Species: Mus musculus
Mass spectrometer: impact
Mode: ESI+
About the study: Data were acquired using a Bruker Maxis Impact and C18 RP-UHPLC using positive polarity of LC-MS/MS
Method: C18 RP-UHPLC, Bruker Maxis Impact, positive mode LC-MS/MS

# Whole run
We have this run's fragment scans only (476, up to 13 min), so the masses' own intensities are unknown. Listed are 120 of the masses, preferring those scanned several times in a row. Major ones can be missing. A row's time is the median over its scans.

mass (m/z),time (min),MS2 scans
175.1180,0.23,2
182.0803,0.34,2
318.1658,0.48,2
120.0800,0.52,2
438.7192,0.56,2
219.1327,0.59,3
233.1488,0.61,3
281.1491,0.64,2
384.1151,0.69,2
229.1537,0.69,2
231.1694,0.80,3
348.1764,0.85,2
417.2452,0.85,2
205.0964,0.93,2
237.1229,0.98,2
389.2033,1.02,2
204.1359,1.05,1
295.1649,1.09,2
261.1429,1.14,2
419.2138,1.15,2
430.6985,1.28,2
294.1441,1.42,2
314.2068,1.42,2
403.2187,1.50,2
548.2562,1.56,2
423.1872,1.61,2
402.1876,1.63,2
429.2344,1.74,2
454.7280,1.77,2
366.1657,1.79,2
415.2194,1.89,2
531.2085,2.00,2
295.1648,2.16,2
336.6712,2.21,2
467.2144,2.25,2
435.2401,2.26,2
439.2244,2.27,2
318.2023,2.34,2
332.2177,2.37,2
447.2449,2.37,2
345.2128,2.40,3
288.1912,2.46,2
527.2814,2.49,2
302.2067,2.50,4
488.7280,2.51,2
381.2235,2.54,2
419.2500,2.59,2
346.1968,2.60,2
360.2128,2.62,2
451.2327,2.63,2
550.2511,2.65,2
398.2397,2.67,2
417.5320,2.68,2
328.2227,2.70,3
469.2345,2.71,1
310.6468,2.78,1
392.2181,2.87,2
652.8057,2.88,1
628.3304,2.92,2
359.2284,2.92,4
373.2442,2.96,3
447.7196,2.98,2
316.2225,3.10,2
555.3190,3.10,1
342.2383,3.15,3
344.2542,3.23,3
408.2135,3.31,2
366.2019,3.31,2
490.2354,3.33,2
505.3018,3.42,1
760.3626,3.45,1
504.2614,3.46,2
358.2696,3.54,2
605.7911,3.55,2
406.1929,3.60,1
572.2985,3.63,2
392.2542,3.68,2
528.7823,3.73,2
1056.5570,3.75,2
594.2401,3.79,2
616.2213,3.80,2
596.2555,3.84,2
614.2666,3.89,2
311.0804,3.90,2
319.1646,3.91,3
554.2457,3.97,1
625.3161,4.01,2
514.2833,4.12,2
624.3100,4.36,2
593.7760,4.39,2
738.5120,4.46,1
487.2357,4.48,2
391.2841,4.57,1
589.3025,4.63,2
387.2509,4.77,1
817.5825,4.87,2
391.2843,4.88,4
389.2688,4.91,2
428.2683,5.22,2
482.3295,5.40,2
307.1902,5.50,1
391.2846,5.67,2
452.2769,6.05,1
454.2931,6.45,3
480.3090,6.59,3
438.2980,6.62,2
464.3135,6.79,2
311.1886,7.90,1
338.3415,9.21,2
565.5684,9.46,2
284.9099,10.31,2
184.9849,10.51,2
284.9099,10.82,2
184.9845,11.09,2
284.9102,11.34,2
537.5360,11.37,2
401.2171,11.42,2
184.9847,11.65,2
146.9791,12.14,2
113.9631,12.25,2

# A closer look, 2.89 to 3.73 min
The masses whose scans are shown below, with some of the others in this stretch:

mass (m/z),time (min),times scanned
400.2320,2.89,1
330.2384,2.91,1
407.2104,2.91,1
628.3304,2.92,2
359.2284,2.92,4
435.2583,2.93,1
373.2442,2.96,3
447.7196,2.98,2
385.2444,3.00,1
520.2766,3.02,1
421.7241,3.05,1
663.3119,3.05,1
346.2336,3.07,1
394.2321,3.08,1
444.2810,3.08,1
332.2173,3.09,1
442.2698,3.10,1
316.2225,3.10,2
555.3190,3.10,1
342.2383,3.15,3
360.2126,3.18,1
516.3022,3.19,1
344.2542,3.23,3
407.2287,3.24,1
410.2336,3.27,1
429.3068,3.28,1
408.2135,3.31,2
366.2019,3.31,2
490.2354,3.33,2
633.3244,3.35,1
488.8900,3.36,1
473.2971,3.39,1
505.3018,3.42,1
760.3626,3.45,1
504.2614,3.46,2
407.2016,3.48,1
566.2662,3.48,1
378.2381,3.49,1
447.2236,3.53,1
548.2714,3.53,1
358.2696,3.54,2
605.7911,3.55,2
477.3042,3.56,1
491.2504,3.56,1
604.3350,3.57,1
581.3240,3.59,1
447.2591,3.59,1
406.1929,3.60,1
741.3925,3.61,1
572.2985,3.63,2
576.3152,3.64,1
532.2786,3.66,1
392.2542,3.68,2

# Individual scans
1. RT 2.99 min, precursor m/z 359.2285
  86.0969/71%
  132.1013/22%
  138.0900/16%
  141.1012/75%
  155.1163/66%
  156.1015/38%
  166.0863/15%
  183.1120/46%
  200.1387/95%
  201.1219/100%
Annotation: [M+H]+ of C16H30N4O5; a weak lead is Asn-Ile-Leu, CCC(C)C(NC(=O)C(N)CC(N)=O)C(=O)NC(CC(C)C)C(=O)O or something close to it. Class: Polypeptides.
Peaks:
- m/z 201.1219 C9H17N2O3+ (C7H14N2O2 lost)
- m/z 200.1387 C9H18N3O2+ (C7H13NO3 lost)
- m/z 183.1120 C9H15N2O2+ (C7H16N2O3 lost)
- m/z 166.0863 C9H12NO2+ (C7H19N3O3 lost)
- m/z 156.1015 C8H14NO2+
- m/z 155.1163 C8H15N2O+
- m/z 141.1012 C7H13N2O+
- m/z 138.0900 C8H12NO+
- m/z 132.1013 C6H14NO2+
- m/z 86.0969 C5H12N+

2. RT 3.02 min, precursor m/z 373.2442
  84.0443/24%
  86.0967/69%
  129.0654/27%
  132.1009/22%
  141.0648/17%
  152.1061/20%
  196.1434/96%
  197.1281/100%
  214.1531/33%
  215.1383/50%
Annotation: Ion C17H33N4O5+, likely [M+H]+ of C17H32N4O5; structure open.
Possible structures for C17H32N4O5 [M+H]+ (probability):
- Gln-Ile-Leu, CCC(C)C(NC(=O)C(N)CCC(N)=O)C(=O)NC(CC(C)C)C(=O)O 0.13
- Gln-Leu-Leu, CC(C)CC(NC(=O)C(CC(C)C)NC(=O)C(N)CCC(N)=O)C(=O)O 0.12
- Gln-Leu-Ile, CCC(C)C(NC(=O)C(CC(C)C)NC(=O)C(N)CCC(N)=O)C(=O)O 0.08
- Gln-Ile-Ile, CCC(C)C(NC(=O)C(NC(=O)C(N)CCC(N)=O)C(C)CC)C(=O)O 0.06
- something else 0.61
Peaks:
- m/z 215.1383 C10H19N2O3+ (C7H14N2O2 lost)
- m/z 214.1531 C10H20N3O2+ (C7H13NO3 lost)
- m/z 197.1281 C10H17N2O2+ (C7H16N2O3 lost)
- m/z 196.1434 C10H18N3O+ (C7H15NO4 lost)
- m/z 152.1061 C9H14NO+
- m/z 141.0648 C6H9N2O2+
- m/z 132.1009 C6H14NO2+
- m/z 129.0654 C5H9N2O2+
- m/z 86.0967 C5H12N+
- m/z 84.0443 C4H6NO+

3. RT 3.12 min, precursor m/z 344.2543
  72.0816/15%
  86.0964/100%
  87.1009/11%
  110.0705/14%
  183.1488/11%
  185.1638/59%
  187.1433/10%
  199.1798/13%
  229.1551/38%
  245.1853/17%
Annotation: Ion C17H34N3O4+, likely [M+H]+ of C17H33N3O4; structure open. This scan alone may not settle the call.
Possible structures for C17H33N3O4 [M+H]+ (probability):
- Leu-Val-Ile, CCC(C)C(NC(=O)C(NC(=O)C(N)CC(C)C)C(C)C)C(=O)O 0.15
- Ile-Val-Leu, CCC(C)C(N)C(=O)NC(C(=O)NC(CC(C)C)C(=O)O)C(C)C 0.05
- Leu-Val-Leu, CC(C)CC(N)C(=O)NC(C(=O)NC(CC(C)C)C(=O)O)C(C)C 0.04
- Val-Ile-Ile, CCC(C)C(NC(=O)C(NC(=O)C(N)C(C)C)C(C)CC)C(=O)O 0.04
- something else 0.72
Peaks:
- m/z 245.1853 C12H25N2O3+ (C5H9NO lost)
- m/z 229.1551 C14H19N3+•
- m/z 199.1798 C11H23N2O+ (C6H11NO3 lost)
- m/z 187.1433 C9H19N2O2+ (C8H15NO2 lost)
- m/z 185.1638 C10H21N2O+ (C7H13NO3 lost)
- m/z 183.1488 C10H19N2O+ (C7H15NO3 lost)
- m/z 110.0705 C5H8N3+
- m/z 86.0964 C5H12N+

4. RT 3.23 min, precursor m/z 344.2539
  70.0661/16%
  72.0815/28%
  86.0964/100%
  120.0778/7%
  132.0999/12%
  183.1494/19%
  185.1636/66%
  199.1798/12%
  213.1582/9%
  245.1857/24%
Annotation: Ion C17H34N3O4+, likely [M+H]+ of C17H33N3O4; structure open. This scan alone may not settle the call.
Possible structures for C17H33N3O4 [M+H]+ (probability):
- Leu-Val-Ile, CCC(C)C(NC(=O)C(NC(=O)C(N)CC(C)C)C(C)C)C(=O)O 0.15
- Ile-Val-Leu, CCC(C)C(N)C(=O)NC(C(=O)NC(CC(C)C)C(=O)O)C(C)C 0.05
- Leu-Val-Leu, CC(C)CC(N)C(=O)NC(C(=O)NC(CC(C)C)C(=O)O)C(C)C 0.04
- Val-Ile-Ile, CCC(C)C(NC(=O)C(NC(=O)C(N)C(C)C)C(C)CC)C(=O)O 0.04
- something else 0.72
Peaks:
- m/z 245.1857 C12H25N2O3+ (C5H9NO lost)
- m/z 213.1582 C11H21N2O2+ (C6H13NO2 lost)
- m/z 199.1798 C11H23N2O+ (C6H11NO3 lost)
- m/z 185.1636 C10H21N2O+ (C7H13NO3 lost)
- m/z 86.0964 C5H12N+

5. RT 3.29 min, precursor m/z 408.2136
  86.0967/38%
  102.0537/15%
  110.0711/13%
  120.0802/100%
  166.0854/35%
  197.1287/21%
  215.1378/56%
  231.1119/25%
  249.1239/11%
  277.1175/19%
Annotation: [M+H]+ of C20H29N3O6; a weak lead is Glu-Leu-Phe, CC(C)CC(NC(=O)C(N)CCC(=O)O)C(=O)NC(Cc1ccccc1)C(=O)O or something close to it. Class: Polypeptides.
Peaks:
- m/z 277.1175 C14H17N2O4+ (C6H13NO2 lost)
- m/z 231.1119 C13H15N2O2+ (C7H15NO4 lost)
- m/z 215.1378 C10H19N2O3+ (C10H11NO3 lost)
- m/z 166.0854 C9H12NO2+
- m/z 110.0711 C5H8N3+
- m/z 102.0537 C4H8NO2+
- m/z 86.0967 C5H12N+

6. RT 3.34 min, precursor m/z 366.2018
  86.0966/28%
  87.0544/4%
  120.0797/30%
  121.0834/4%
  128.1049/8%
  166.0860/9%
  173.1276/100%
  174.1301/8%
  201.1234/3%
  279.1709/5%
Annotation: [M+H]+ of C18H27N3O5; a weak lead is Ser-Leu-Phe, CC(C)CC(NC(=O)C(N)CO)C(=O)NC(Cc1ccccc1)C(=O)O or something close to it. Class: Polypeptides.
Possible structures for C18H27N3O5 [M+H]+ (probability):
- Ser-Leu-Phe, CC(C)CC(NC(=O)C(N)CO)C(=O)NC(Cc1ccccc1)C(=O)O 0.26
- Ser-Ile-Phe, CCC(C)C(NC(=O)C(N)CO)C(=O)NC(Cc1ccccc1)C(=O)O 0.07
- something else 0.67
Peaks:
- m/z 173.1276 C8H17N2O2+ (C10H11NO3 lost)
- m/z 166.0860 C9H12NO2+
- m/z 86.0966 C5H12N+

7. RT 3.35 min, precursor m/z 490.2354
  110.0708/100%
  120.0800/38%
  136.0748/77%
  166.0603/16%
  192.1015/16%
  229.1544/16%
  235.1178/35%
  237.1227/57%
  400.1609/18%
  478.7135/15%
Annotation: Low-mass fragments fit 110.0708 C5H8N3+. Often a marker: 110.0708 (histidine immonium); isomers are possible.

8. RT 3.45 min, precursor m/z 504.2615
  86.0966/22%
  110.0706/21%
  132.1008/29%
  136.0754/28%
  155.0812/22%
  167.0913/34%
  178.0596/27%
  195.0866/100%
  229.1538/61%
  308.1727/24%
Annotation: Low-mass fragments fit 136.0754 C8H10NO+, 110.0706 C5H8N3+, 86.0966 C5H12N+. Often a marker: 136.0754 (tyrosine immonium), 110.0706 (histidine immonium), 86.0966 (leucine or isoleucine immonium); isomers are possible.

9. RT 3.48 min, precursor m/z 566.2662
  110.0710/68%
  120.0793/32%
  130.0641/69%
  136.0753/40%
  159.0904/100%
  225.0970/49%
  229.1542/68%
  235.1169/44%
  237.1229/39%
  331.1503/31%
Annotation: Low-mass fragments fit 159.0904 C10H11N2+, 136.0753 C8H10NO+, 130.0641 C9H8N+. Often a marker: 159.0904 (tryptophan immonium), 136.0753 (tyrosine immonium), 130.0641 (indole methylene); isomers are possible.

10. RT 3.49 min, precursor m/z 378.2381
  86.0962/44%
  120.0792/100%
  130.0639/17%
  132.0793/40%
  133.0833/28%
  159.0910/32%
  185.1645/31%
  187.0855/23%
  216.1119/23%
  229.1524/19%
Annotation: [M+H]+ of C20H31N3O4; a weak lead is Val-Phe-Ile, CCC(C)C(NC(=O)C(Cc1ccccc1)NC(=O)C(N)C(C)C)C(=O)O or something close to it.
Peaks:
- m/z 229.1524 C11H21N2O3+ (C9H11NO lost)
- m/z 216.1119 C12H14N3O+ (C8H18O3 lost)
- m/z 187.0855 C11H11N2O+ (C9H21NO3 lost)
- m/z 185.1645 C10H21N2O+ (C10H11NO3 lost)
- m/z 159.0910 C10H11N2+
- m/z 132.0793 C9H10N+
- m/z 130.0639 C9H8N+
- m/z 86.0962 C5H12N+

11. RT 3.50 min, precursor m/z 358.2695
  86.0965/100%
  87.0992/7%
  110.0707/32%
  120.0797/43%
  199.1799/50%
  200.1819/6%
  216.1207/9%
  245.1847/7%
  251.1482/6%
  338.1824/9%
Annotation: Ion C18H36N3O4+, likely [M+H]+ of C18H35N3O4; structure open.
Possible structures for C18H35N3O4 [M+H]+ (probability):
- Leu-leu-leu, CC(C)CC(N)C(=O)NC(CC(C)C)C(=O)NC(CC(C)C)C(=O)O 0.13
- Leu-Leu-Ile, CCC(C)C(NC(=O)C(CC(C)C)NC(=O)C(N)CC(C)C)C(=O)O 0.04
- Ile-Ile-Ile, CCC(C)C(N)C(=O)NC(C(=O)NC(C(=O)O)C(C)CC)C(C)CC 0.03
- something else 0.80
Peaks:
- m/z 245.1847 C12H25N2O3+ (C6H11NO lost)
- m/z 199.1799 C11H23N2O+ (C7H13NO3 lost)
- m/z 110.0707 C5H8N3+
- m/z 86.0965 C5H12N+

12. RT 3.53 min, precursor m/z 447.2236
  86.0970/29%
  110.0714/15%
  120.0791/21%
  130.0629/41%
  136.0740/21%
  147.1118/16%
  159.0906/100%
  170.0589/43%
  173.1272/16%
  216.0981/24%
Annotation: Ion C22H31N4O6+, likely [M+H]+ of C22H30N4O6; structure open.
Possible structures for C22H30N4O6 [M+H]+ (probability):
- CCC(C)C(NC(=O)C(N)Cc1c[nH]c2ccccc12)C(=O)NC(CCC(=O)O)C(=O)O 0.06
- CC(C)CC(NC(=O)C(N)Cc1c[nH]c2ccccc12)C(=O)NC(CCC(=O)O)C(=O)O 0.05
- something else 0.89
Peaks:
- m/z 173.1272 C8H17N2O2+
- m/z 170.0589 C11H8NO+
- m/z 159.0906 C10H11N2+
- m/z 147.1118 C6H15N2O2+
- m/z 110.0714 C5H8N3+

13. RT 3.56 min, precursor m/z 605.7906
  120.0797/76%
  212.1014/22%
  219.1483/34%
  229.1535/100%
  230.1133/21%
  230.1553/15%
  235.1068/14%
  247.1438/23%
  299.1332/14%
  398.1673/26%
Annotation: Not annotated.

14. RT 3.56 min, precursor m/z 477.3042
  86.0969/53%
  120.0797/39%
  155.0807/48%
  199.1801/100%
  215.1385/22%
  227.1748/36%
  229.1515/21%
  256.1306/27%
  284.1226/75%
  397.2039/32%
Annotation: Low-mass fragments fit 155.0807 C7H11N2O2+.

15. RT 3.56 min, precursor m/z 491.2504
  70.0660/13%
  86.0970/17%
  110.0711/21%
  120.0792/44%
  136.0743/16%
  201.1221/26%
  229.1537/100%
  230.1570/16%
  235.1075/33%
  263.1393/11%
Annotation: Ion C24H35N4O7+, likely [M+H]+ of C24H34N4O7; structure open.
Possible structures for C24H34N4O7 [M+H]+ (probability):
- CCC(C)C(NC(=O)C1CCCN1C(=O)C(Cc1ccccc1)NC(=O)C(N)CC(=O)O)C(=O)O (in silico) 0.15
- CC(C)CC(NC(=O)C1CCCN1C(=O)C(Cc1ccccc1)NC(=O)C(N)CC(=O)O)C(=O)O (in silico) 0.06
- something else 0.79
Peaks:
- m/z 263.1393 C17H17N3+•
- m/z 235.1075 C12H15N2O3+
- m/z 229.1537 C11H21N2O3+
- m/z 201.1221 C9H17N2O3+
- m/z 136.0743 C8H10NO+
- m/z 110.0711 C5H8N3+

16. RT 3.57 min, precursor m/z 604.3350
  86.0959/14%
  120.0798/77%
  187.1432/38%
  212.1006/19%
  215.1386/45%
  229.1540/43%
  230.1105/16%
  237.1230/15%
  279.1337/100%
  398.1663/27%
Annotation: Tentative composition C30H46N5O8+.
Peaks:
- m/z 279.1337 C14H19N2O4+
- m/z 237.1230 C12H17N2O3+
- m/z 229.1540 C11H21N2O3+
- m/z 215.1386 C10H19N2O3+
- m/z 187.1432 C9H19N2O2+
- m/z 86.0959 C5H12N+

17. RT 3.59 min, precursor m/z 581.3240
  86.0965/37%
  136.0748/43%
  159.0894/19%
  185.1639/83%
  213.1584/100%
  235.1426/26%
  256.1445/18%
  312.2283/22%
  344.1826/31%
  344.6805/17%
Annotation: Low-mass fragments fit 136.0748 C8H10NO+, 86.0965 C5H12N+. Often a marker: 136.0748 (tyrosine immonium), 86.0965 (leucine or isoleucine immonium); isomers are possible.

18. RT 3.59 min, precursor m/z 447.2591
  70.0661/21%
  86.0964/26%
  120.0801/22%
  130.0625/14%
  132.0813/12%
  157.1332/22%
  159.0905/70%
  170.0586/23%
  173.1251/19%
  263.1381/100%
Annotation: Ion C23H35N4O5+, likely [M+H]+ of C23H34N4O5; structure open.
Peaks:
- m/z 263.1381 C14H19N2O3+ (C9H16N2O2 lost)
- m/z 170.0586 C11H8NO+
- m/z 159.0905 C10H11N2+
- m/z 157.1332 C8H17N2O+
- m/z 86.0964 C5H12N+

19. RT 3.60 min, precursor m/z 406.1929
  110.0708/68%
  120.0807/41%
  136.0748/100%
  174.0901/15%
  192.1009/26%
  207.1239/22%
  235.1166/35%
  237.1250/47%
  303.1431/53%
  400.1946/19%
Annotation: Low-mass fragments fit 136.0748 C8H10NO+, 110.0708 C5H8N3+. Often a marker: 136.0748 (tyrosine immonium), 110.0708 (histidine immonium); isomers are possible.

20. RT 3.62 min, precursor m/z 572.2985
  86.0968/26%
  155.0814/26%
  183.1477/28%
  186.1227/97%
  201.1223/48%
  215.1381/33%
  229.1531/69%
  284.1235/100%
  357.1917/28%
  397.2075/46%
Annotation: Unknown.

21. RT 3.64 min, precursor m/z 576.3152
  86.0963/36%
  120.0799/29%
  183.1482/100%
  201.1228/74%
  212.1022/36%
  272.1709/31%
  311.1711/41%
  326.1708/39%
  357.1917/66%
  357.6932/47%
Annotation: Low-mass fragments fit 86.0963 C5H12N+. Often a marker: 86.0963 (leucine or isoleucine immonium); isomers are possible.

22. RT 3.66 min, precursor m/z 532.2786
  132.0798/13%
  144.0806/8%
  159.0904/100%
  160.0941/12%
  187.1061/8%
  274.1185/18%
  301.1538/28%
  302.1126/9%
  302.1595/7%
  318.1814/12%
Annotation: Ion C26H38N5O7+, likely [M+H]+ of C26H37N5O7; structure open. Class: Polypeptides.
Possible structures for C26H37N5O7 [M+H]+ (probability):
- CCC(C)C(NC(=O)C(Cc1c[nH]c2ccccc12)NC(=O)C(CC(=O)O)NC(=O)C(N)C(C)C)C(=O)O (in silico) 0.08
- CC(C)CC(NC(=O)C(Cc1c[nH]c2ccccc12)NC(=O)C(CC(=O)O)NC(=O)C(N)C(C)C)C(=O)O (in silico) 0.04
- something else 0.88
Peaks:
- m/z 302.1126 C15H16N3O4+
- m/z 301.1538 C17H21N2O3+
- m/z 187.1061 C8H15N2O3+
- m/z 159.0904 C10H11N2+
- m/z 144.0806 C10H10N+
- m/z 132.0798 C9H10N+

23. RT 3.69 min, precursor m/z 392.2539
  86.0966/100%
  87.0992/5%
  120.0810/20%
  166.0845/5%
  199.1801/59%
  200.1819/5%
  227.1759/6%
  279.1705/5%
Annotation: [M+H]+ of C21H33N3O4; a weak lead is Leu-Leu-Phe, CC(C)CC(N)C(=O)NC(CC(C)C)C(=O)NC(Cc1ccccc1)C(=O)O or something close to it. Class: Polypeptides.
Possible structures for C21H33N3O4 [M+H]+ (probability):
- Leu-Leu-Phe, CC(C)CC(N)C(=O)NC(CC(C)C)C(=O)NC(Cc1ccccc1)C(=O)O 0.21
- Ile-Leu-Phe, CCC(C)C(N)C(=O)NC(CC(C)C)C(=O)NC(Cc1ccccc1)C(=O)O 0.05
- Leu-Ile-Phe, CCC(C)C(NC(=O)C(N)CC(C)C)C(=O)NC(Cc1ccccc1)C(=O)O 0.05
- Ile-Ile-Phe, CCC(C)C(N)C(=O)NC(C(=O)NC(Cc1ccccc1)C(=O)O)C(C)CC 0.04
- something else 0.65
Peaks:
- m/z 199.1801 C11H23N2O+ (C10H11NO3 lost)
- m/z 166.0845 C9H12NO2+
- m/z 86.0966 C5H12N+

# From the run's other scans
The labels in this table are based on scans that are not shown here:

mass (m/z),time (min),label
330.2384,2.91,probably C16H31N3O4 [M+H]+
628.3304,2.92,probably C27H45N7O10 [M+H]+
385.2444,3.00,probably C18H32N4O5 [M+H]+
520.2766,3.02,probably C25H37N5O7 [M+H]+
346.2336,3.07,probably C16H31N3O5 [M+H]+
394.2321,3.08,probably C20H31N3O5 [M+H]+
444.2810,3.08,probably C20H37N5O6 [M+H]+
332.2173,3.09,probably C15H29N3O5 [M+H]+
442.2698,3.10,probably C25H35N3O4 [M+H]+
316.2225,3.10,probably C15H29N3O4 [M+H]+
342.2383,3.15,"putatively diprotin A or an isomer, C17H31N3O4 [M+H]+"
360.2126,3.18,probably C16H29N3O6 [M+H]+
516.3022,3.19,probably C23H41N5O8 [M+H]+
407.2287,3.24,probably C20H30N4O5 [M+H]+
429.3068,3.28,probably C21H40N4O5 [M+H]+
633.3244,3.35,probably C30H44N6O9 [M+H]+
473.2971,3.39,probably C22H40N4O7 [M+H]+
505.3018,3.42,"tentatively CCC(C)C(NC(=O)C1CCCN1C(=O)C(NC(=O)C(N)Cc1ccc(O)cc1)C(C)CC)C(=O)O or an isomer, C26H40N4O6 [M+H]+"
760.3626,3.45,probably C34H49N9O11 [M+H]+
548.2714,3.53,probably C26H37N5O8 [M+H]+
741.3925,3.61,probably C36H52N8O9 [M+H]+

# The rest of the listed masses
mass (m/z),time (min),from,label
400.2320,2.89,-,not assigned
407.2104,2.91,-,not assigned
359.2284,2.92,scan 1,"tentatively Asn-Ile-Leu or an isomer, C16H30N4O5 [M+H]+"
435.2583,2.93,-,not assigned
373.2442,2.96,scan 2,probably C17H32N4O5 [M+H]+
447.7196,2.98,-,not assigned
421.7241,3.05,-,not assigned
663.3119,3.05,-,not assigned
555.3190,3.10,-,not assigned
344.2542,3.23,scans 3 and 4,probably C17H33N3O4 [M+H]+
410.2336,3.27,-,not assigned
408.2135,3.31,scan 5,"tentatively Glu-Leu-Phe or an isomer, C20H29N3O6 [M+H]+"
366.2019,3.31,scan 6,"tentatively Ser-Leu-Phe or an isomer, C18H27N3O5 [M+H]+"
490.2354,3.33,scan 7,not assigned
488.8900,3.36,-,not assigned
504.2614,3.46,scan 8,not assigned
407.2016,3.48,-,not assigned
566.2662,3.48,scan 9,not assigned
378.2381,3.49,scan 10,"tentatively Val-Phe-Ile or an isomer, C20H31N3O4 [M+H]+"
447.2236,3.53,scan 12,probably C22H30N4O6 [M+H]+
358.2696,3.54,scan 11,probably C18H35N3O4 [M+H]+
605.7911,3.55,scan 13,not assigned
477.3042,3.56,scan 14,not assigned
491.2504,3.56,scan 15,probably C24H34N4O7 [M+H]+
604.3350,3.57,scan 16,tentatively C30H46N5O8+
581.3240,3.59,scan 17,not assigned
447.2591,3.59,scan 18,probably C23H34N4O5 [M+H]+
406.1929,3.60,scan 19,not assigned
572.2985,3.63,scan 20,not assigned
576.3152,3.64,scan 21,not assigned
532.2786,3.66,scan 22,probably C26H37N5O7 [M+H]+
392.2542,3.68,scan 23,"tentatively Leu-Leu-Phe or an isomer, C21H33N3O4 [M+H]+"